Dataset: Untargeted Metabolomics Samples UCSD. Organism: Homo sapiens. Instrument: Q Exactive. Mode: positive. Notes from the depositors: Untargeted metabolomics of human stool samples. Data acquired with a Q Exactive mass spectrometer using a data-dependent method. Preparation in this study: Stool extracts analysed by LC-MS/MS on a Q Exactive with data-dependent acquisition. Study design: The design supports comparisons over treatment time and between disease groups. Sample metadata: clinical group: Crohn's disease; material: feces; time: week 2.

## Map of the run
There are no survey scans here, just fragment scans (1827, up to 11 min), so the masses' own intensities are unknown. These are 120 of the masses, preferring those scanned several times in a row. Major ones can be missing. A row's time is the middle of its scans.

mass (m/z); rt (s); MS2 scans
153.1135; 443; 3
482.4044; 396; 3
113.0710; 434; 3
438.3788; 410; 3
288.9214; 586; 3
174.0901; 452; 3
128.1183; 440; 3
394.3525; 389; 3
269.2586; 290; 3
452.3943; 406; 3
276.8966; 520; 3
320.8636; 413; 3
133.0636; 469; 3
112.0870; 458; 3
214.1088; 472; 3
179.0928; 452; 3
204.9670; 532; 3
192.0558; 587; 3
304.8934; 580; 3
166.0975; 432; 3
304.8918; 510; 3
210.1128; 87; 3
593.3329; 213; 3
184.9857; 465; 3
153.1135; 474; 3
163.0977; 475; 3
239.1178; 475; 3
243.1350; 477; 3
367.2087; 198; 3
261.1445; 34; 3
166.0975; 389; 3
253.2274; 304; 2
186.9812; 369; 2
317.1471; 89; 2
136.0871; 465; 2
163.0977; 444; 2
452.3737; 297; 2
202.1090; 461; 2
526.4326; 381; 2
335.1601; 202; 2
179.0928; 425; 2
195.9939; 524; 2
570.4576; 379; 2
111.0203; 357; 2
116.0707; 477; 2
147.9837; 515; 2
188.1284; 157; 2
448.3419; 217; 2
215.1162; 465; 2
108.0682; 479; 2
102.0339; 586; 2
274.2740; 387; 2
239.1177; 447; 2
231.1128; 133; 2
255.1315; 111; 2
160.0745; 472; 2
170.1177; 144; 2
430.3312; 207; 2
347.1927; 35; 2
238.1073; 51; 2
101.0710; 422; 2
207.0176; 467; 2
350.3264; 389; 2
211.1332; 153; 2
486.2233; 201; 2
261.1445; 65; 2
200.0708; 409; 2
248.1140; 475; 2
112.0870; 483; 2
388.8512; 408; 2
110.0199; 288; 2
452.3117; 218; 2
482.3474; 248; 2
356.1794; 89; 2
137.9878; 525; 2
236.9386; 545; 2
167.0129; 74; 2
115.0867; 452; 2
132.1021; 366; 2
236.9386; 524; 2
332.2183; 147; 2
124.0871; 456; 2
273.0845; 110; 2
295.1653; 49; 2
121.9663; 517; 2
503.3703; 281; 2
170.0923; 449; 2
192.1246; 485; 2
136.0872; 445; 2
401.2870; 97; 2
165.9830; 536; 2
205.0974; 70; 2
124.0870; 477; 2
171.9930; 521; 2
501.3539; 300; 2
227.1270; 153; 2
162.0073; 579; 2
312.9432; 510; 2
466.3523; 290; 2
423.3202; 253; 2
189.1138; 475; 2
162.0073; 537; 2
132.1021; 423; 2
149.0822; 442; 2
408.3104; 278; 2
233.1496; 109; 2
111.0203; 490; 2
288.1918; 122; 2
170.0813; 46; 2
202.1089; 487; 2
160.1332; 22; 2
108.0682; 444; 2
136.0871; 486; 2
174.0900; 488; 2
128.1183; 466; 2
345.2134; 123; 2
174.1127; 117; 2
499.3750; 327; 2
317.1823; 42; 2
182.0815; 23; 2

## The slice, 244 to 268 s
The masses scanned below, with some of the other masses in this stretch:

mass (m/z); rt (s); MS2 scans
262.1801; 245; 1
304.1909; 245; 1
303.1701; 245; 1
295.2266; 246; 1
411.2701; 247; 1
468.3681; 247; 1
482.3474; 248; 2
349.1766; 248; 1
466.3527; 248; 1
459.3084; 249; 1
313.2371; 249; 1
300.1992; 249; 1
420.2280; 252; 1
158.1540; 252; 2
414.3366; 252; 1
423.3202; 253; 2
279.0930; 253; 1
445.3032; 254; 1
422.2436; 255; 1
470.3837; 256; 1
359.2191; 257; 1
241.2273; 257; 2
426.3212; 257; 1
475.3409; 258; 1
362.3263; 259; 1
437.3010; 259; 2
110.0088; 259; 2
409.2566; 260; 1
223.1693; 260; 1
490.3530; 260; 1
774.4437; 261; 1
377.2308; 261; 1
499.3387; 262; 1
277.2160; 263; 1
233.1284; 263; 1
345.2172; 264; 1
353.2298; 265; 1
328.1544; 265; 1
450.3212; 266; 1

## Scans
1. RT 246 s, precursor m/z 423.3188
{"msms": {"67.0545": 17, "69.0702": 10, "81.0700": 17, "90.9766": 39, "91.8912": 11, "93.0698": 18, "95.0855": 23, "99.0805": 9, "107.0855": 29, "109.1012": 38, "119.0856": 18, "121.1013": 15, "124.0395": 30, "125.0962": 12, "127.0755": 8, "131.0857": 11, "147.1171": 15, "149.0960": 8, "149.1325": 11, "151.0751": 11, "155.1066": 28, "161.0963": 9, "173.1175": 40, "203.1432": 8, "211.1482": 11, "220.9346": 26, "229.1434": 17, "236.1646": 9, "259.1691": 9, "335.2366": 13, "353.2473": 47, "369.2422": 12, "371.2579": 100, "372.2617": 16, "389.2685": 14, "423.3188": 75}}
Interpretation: Low-mass fragments fit 173.1175 C9H17O3+, 155.1066 C9H15O2+, 149.1325 C11H17+, 149.0960 C10H13O+, 147.1171 C11H15+, 131.0857 C10H11+, 127.0755 C7H11O2+, 125.0962 C8H13O+, 124.0395 C6H6NO2+, 121.1013 C9H13+, 119.0856 C9H11+, 109.1012 C8H13+, 107.0855 C8H11+, 99.0805 C6H11O+, 95.0855 C7H11+, 93.0698 C7H9+, 81.0700 C6H9+, 69.0702 C5H9+, 67.0545 C5H7+.

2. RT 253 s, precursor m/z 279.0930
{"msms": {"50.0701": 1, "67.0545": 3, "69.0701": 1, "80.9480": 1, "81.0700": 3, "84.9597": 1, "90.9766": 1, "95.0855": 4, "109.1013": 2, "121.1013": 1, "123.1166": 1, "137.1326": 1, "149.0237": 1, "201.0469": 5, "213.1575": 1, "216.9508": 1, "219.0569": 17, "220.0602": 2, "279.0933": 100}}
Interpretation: Best ion formula, uncertain: C18H16OP+.

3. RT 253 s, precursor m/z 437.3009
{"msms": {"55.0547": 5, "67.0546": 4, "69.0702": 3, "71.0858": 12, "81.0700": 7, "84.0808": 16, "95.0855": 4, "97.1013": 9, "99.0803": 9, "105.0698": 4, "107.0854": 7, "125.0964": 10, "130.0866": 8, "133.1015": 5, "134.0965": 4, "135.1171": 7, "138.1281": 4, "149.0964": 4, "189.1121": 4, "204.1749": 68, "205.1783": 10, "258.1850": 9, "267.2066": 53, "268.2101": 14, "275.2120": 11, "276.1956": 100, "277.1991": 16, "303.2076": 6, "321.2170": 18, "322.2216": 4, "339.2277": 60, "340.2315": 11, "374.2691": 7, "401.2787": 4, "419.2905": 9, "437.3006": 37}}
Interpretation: Best ion formula, uncertain: C24H41N2O5+. (p = 0.64).
Annotated peaks: 55.0547: C4H7+; 67.0546: C5H7+; 71.0858: C5H11+; 81.0700: C6H9+; 84.0808: C5H10N+; 97.1013: C7H13+; 99.0803: C6H11O+; 107.0854: C8H11+; 125.0964: C8H13O+; 130.0866: C6H12NO2+; 133.1015: C10H13+; 135.1171: C10H15+; 149.0964: C10H13O+; 204.1749: C14H22N+; 258.1850: C17H24NO+ (C7H17NO4 lost); 267.2066: C15H27N2O2+ (C9H14O3 lost); 275.2120: C17H27N2O+ (C7H14O4 lost); 276.1956: C17H26NO2+ (C7H15NO3 lost); 303.2076: C18H27N2O2+ (C6H14O3 lost); 321.2170: C18H29N2O3+ (C6H12O2 lost); 339.2277: C18H31N2O4+ (C6H10O lost); 374.2691: C23H36NO3+ (CH5NO2 lost); 419.2905: C24H39N2O4+ (H2O lost); 437.3006: C24H41N2O5+ (precursor)

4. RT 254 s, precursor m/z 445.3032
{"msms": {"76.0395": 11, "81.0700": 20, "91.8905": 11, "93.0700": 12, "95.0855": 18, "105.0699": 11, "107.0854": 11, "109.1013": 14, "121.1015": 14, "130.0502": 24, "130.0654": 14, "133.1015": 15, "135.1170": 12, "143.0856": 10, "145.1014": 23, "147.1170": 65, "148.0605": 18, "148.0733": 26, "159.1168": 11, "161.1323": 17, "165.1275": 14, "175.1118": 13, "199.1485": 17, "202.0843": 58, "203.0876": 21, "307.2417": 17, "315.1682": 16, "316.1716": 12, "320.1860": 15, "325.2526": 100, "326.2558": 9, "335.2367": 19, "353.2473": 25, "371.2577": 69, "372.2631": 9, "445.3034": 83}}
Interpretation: C24H42N2NaO4+; most likely C24H42N2O4 as [M+Na]+. No structure assigned. Another ion of the same compound would help confirm this. (p = 0.73).
Annotated peaks: 76.0395: C2H6NO2+; 81.0700: C6H9+; 93.0700: C7H9+; 95.0855: C7H11+; 105.0699: C8H9+; 107.0854: C8H11+; 109.1013: C8H13+; 121.1015: C9H13+; 130.0502: C5H8NO3+; 130.0654: C9H8N+; 133.1015: C10H13+; 135.1170: C10H15+; 143.0856: C11H11+; 145.1014: C11H13+; 147.1170: C11H15+; 148.0605: C5H10NO4+; 148.0733: C7H11NNaO+; 159.1168: C12H15+; 161.1323: C12H17+; 165.1275: C11H17O+; 175.1118: C12H15O+; 199.1485: C15H19+; 202.0843: C10H13NNaO2+; 307.2417: C23H31+; 315.1682: C16H24N2NaO3+ (C8H18O lost); 320.1860: C18H26NO4+; 325.2526: C23H33O+; 353.2473: C24H33O2+; 371.2577: C24H35O3+; 445.3034: C24H42N2NaO4+ (precursor)

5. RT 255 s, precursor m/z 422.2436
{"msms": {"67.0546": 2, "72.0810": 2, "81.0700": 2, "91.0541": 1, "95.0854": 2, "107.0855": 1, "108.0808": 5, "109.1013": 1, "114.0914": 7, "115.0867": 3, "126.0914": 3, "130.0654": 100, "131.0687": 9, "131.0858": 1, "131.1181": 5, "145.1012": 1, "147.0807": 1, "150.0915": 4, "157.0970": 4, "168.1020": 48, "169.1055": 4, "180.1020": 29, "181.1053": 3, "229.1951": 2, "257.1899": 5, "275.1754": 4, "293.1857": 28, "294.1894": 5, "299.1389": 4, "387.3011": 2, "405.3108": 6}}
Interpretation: C25H32N3O3+; most likely C25H31N3O3 as [M+H]+. No structure assigned. (p = 0.89).
Annotated peaks: 108.0808: C7H10N+; 114.0914: C6H12NO+; 130.0654: C9H8N+; 131.1181: C6H15N2O+; 150.0915: C9H12NO+; 168.1020: C9H14NO2+; 180.1020: C10H14NO2+; 257.1899: C18H25O+ (C7H7N3O2 lost); 275.1754: C16H23N2O2+ (C9H9NO lost); 293.1857: C16H25N2O3+ (C9H7N lost)

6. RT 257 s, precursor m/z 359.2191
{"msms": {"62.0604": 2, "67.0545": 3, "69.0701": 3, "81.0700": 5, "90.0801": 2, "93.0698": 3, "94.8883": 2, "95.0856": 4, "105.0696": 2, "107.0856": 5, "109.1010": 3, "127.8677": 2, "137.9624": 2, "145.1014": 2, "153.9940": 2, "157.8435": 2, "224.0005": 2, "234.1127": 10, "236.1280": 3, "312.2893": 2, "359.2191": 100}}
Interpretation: Best ion formula, uncertain: C20H32NaO4+.

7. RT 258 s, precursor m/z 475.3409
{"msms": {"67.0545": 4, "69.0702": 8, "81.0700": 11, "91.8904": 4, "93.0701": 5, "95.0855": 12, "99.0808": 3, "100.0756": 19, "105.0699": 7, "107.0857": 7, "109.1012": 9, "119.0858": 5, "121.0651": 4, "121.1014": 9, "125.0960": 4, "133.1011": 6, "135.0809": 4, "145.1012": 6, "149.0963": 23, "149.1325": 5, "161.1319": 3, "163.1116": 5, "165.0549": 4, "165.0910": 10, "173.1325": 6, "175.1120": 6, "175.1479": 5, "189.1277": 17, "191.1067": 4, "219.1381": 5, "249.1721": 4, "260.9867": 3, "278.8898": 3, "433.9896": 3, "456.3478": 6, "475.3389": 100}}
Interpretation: Best ion formula, uncertain: C27H48NaO5+. Another ion of the same compound would help confirm this. (p = 0.73).
Annotated peaks: 67.0545: C5H7+; 69.0702: C5H9+; 81.0700: C6H9+; 93.0701: C7H9+; 95.0855: C7H11+; 99.0808: C6H11O+; 105.0699: C8H9+; 107.0857: C8H11+; 109.1012: C8H13+; 119.0858: C9H11+; 121.0651: C8H9O+; 121.1014: C9H13+; 125.0960: C8H13O+; 133.1011: C10H13+; 135.0809: C9H11O+; 145.1012: C11H13+; 149.0963: C10H13O+; 149.1325: C11H17+; 161.1319: C12H17+; 163.1116: C11H15O+; 165.0549: C9H9O3+; 165.0910: C10H13O2+; 173.1325: C13H17+; 175.1120: C12H15O+; 175.1479: C13H19+; 189.1277: C13H17O+; 191.1067: C12H15O2+; 219.1381: C14H19O2+; 475.3389: C27H48NaO5+ (precursor)

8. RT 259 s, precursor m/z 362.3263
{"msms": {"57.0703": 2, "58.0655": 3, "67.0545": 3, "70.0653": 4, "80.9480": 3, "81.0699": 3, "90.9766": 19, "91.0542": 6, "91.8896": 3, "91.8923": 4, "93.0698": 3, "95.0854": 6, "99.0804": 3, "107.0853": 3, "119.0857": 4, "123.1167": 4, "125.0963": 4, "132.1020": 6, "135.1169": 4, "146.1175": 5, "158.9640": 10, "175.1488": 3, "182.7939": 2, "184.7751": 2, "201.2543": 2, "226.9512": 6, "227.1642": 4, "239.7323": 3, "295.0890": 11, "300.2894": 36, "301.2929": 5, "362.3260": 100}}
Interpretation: Best ion formula, uncertain: C20H44NO4+. (p = 0.71).
Annotated peaks: 57.0703: C4H9+; 58.0655: C3H8N+; 67.0545: C5H7+; 70.0653: C4H8N+; 81.0699: C6H9+; 91.0542: C7H7+; 93.0698: C7H9+; 95.0854: C7H11+; 99.0804: C6H11O+; 107.0853: C8H11+; 119.0857: C9H11+; 123.1167: C9H15+; 125.0963: C8H13O+; 132.1020: C6H14NO2+; 135.1169: C10H15+; 146.1175: C7H16NO2+; 175.1488: C13H19+; 300.2894: C18H38NO2+ (C2H6O2 lost); 362.3260: C20H44NO4+ (precursor)
Ranked candidates for C20H43NO4 [M+H]+: CCCCCCCCCCCCN(CCOCCO)CCOCCO: 0.49; other: 0.51

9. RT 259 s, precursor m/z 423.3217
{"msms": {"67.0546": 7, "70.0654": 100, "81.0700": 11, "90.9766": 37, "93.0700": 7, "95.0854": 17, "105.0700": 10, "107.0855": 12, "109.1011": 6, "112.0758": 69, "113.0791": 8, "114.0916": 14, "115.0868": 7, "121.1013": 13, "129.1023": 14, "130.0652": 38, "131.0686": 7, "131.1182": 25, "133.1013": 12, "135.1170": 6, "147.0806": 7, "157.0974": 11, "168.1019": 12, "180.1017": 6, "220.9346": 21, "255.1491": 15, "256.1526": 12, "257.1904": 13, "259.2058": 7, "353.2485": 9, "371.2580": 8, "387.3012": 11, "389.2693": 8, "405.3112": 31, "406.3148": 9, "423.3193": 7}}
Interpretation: Comes out with scan 4, and the two masses fit one molecule, C24H42N2O4, as [M+Na]+ there and [M+H]+ here. So this ion is probably C24H43N2O4+.
Annotated peaks: 67.0546: C5H7+; 70.0654: C4H8N+; 81.0700: C6H9+; 93.0700: C7H9+; 95.0854: C7H11+; 105.0700: C8H9+; 107.0855: C8H11+; 109.1011: C8H13+; 112.0758: C6H10NO+; 114.0916: C6H12NO+; 115.0868: C5H11N2O+; 121.1013: C9H13+; 129.1023: C6H13N2O+; 130.0652: C9H8N+; 131.1182: C6H15N2O+; 133.1013: C10H13+; 135.1170: C10H15+; 147.0806: C10H11O+; 157.0974: C7H13N2O2+; 168.1019: C9H14NO2+; 180.1017: C10H14NO2+; 259.2058: C18H27O+ (C6H16N2O3 lost); 387.3012: C24H39N2O2+ (2 H2O lost); 405.3112: C24H41N2O3+ (H2O lost); 423.3193: C24H43N2O4+ (precursor)
Ranked candidates for C24H42N2O4 [M+H]+: CC(CCC(=O)NN)C1CCC2C3C(O)CC4CC(O)CCC4(C)C3CC(O)C12C: 0.14; other: 0.86

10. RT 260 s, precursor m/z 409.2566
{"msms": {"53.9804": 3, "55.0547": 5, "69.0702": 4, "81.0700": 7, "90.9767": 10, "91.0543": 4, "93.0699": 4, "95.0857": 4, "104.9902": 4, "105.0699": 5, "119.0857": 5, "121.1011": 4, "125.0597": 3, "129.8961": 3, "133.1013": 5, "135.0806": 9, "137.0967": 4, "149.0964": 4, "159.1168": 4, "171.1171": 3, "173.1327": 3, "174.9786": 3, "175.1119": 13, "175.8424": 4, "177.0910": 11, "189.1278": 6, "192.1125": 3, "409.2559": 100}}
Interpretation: Low-mass fragments fit 173.1327 C13H17+, 171.1171 C13H15+, 159.1168 C12H15+, 149.0964 C10H13O+, 137.0967 C9H13O+, 135.0806 C9H11O+, 133.1013 C10H13+, 125.0597 C7H9O2+, 121.1011 C9H13+, 119.0857 C9H11+, 105.0699 C8H9+, 95.0857 C7H11+, 93.0699 C7H9+, 91.0543 C7H7+, 81.0700 C6H9+, 69.0702 C5H9+, 55.0547 C4H7+.

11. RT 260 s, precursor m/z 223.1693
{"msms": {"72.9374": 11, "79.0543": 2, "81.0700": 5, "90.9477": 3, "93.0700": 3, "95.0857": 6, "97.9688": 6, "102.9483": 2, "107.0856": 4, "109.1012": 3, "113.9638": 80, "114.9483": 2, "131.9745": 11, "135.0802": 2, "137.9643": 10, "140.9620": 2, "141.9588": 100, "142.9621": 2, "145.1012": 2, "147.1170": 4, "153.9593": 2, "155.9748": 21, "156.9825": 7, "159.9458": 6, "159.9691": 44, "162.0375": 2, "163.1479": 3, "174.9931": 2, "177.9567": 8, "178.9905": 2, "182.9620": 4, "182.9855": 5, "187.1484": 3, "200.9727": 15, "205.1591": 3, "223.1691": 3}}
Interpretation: C14H23O2+; most likely C14H22O2 as [M+H]+. No structure assigned. Much of the strong signal is not assigned to this ion.

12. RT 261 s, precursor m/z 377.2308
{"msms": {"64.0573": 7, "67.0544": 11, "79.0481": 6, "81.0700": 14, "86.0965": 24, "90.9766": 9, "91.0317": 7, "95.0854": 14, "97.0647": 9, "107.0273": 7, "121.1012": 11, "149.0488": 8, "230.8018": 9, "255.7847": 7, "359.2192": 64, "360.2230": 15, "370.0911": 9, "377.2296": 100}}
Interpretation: Low-mass fragments fit 121.1012 C9H13+, 97.0647 C6H9O+, 95.0854 C7H11+, 86.0965 C5H12N+, 81.0700 C6H9+, 67.0544 C5H7+.

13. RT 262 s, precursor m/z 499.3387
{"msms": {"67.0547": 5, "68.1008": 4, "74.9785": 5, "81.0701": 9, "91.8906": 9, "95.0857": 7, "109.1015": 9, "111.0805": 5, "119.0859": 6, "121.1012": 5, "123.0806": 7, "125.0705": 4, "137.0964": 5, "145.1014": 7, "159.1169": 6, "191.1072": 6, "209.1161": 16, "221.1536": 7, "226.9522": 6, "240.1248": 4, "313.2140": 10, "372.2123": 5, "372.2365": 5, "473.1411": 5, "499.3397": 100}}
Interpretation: Low-mass fragments fit 159.1169 C12H15+, 145.1014 C11H13+, 137.0964 C9H13O+, 123.0806 C8H11O+, 121.1012 C9H13+, 119.0859 C9H11+, 111.0805 C7H11O+, 109.1015 C8H13+, 95.0857 C7H11+, 81.0701 C6H9+, 67.0547 C5H7+.

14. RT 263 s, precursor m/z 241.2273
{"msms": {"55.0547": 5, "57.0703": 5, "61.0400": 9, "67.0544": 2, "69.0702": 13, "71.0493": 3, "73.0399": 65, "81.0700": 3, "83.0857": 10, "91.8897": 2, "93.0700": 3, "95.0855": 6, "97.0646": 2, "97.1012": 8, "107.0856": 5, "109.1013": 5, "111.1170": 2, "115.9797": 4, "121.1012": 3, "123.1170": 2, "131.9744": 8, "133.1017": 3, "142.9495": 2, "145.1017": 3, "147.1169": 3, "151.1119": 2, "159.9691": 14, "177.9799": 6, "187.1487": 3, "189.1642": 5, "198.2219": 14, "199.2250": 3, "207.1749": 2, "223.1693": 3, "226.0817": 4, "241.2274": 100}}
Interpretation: C14H29N2O+; most likely C14H28N2O as [M+H]+. No structure assigned. (p = 0.87).
Annotated peaks: 55.0547: C4H7+ (C10H22N2O lost); 57.0703: C4H9+ (C10H20N2O lost); 69.0702: C5H9+ (C9H20N2O lost); 73.0399: C2H5N2O+ (C12H24 lost); 81.0700: C6H9+ (C8H20N2O lost); 83.0857: C6H11+ (C8H18N2O lost); 93.0700: C7H9+; 95.0855: C7H11+ (C7H18N2O lost); 97.1012: C7H13+ (C7H16N2O lost); 107.0856: C8H11+; 109.1013: C8H13+ (C6H16N2O lost); 198.2219: C13H28N+ (HNCO lost); 241.2274: C14H29N2O+ (precursor)
Ranked candidates for C14H28N2O [M+H]+: 5,5-dipentyl-1,3-diazinan-2-one, CCCCCC1(CCCCC)CNC(=O)NC1: 0.08; 4-undecylimidazolidin-2-one, CCCCCCCCCCCC1CNC(=O)N1: 0.08; other: 0.84

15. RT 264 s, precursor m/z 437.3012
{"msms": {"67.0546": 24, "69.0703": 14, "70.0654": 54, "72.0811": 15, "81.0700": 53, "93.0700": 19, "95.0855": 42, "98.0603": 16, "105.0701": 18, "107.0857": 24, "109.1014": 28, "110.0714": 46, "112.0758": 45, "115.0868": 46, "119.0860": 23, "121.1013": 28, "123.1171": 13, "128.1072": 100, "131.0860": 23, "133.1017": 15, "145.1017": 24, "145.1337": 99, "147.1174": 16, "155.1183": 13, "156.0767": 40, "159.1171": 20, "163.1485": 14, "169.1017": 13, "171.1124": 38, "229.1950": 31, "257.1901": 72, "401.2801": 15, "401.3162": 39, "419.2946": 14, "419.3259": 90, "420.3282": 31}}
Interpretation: Best ion formula, uncertain: C24H41N2O5+. (p = 0.77).
Annotated peaks: 67.0546: C5H7+; 69.0703: C5H9+; 70.0654: C4H8N+; 72.0811: C4H10N+; 81.0700: C6H9+; 93.0700: C7H9+; 95.0855: C7H11+; 98.0603: C5H8NO+; 105.0701: C8H9+; 107.0857: C8H11+; 109.1014: C8H13+; 112.0758: C6H10NO+; 115.0868: C5H11N2O+; 119.0860: C9H11+; 121.1013: C9H13+; 123.1171: C9H15+; 128.1072: C7H14NO+; 131.0860: C10H11+; 133.1017: C10H13+; 145.1017: C11H13+; 145.1337: C7H17N2O+; 147.1174: C11H15+; 155.1183: C8H15N2O+; 159.1171: C12H15+; 163.1485: C12H19+; 169.1017: C13H13+; 171.1124: C8H15N2O2+; 229.1950: C17H25+; 257.1901: C18H25O+ (C6H16N2O4 lost); 401.2801: C24H37N2O3+ (2 H2O lost)

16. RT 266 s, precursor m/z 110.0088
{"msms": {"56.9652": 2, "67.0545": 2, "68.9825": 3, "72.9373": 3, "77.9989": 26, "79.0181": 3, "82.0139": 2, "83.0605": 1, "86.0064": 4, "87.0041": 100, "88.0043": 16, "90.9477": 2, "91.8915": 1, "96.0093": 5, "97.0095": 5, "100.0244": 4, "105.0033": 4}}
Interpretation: Likely magnesium adduct ion: MgC3H4NO2+. (p = 0.94)

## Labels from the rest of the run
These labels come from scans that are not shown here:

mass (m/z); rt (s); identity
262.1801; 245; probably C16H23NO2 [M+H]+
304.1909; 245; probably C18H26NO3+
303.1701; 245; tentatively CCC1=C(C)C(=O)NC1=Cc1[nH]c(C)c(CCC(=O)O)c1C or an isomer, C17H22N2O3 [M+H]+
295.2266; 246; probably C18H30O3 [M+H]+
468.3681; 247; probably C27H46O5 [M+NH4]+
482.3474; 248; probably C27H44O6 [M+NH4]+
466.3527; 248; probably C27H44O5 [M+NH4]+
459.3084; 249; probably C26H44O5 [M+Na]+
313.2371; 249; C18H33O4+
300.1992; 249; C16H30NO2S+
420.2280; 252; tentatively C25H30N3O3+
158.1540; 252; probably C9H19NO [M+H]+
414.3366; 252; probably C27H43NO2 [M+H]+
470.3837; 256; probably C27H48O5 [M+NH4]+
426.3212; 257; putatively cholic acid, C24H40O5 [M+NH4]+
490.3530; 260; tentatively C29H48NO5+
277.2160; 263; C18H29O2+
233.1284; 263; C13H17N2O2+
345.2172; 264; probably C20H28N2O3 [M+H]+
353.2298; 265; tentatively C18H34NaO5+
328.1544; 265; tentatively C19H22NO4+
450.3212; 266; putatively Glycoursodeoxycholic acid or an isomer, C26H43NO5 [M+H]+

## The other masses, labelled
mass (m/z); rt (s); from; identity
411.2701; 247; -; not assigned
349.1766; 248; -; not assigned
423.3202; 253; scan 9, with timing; probably [M+H]+ of the molecule that gives 445.3032 (C24H42N2O4)
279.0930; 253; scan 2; tentatively C18H16OP+
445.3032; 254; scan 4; probably C24H42N2O4 [M+Na]+
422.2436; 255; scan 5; probably C25H31N3O3 [M+H]+
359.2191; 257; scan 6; tentatively C20H32NaO4+
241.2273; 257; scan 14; probably C14H28N2O [M+H]+
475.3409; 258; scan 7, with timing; probably [M+Na]+ of the molecule that gives 470.3837 (C27H48O5)
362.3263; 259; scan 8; tentatively C20H44NO4+
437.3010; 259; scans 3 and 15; tentatively C24H41N2O5+
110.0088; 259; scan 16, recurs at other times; probably a magnesium adduct ion (perhaps background, or a peak's tail)
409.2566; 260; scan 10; not assigned
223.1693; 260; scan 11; probably C14H22O2 [M+H]+ (the spectrum may be mixed)
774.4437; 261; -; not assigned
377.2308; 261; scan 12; not assigned
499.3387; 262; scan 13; not assigned

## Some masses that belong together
- At 254 s, 2 masses probably come from one molecule, C24H42N2O4: 445.3032 [M+Na]+ and 423.3202 [M+H]+.
- At 256 s, 2 masses probably come from one molecule, C27H48O5: 470.3837 [M+NH4]+ and 475.3409 [M+Na]+.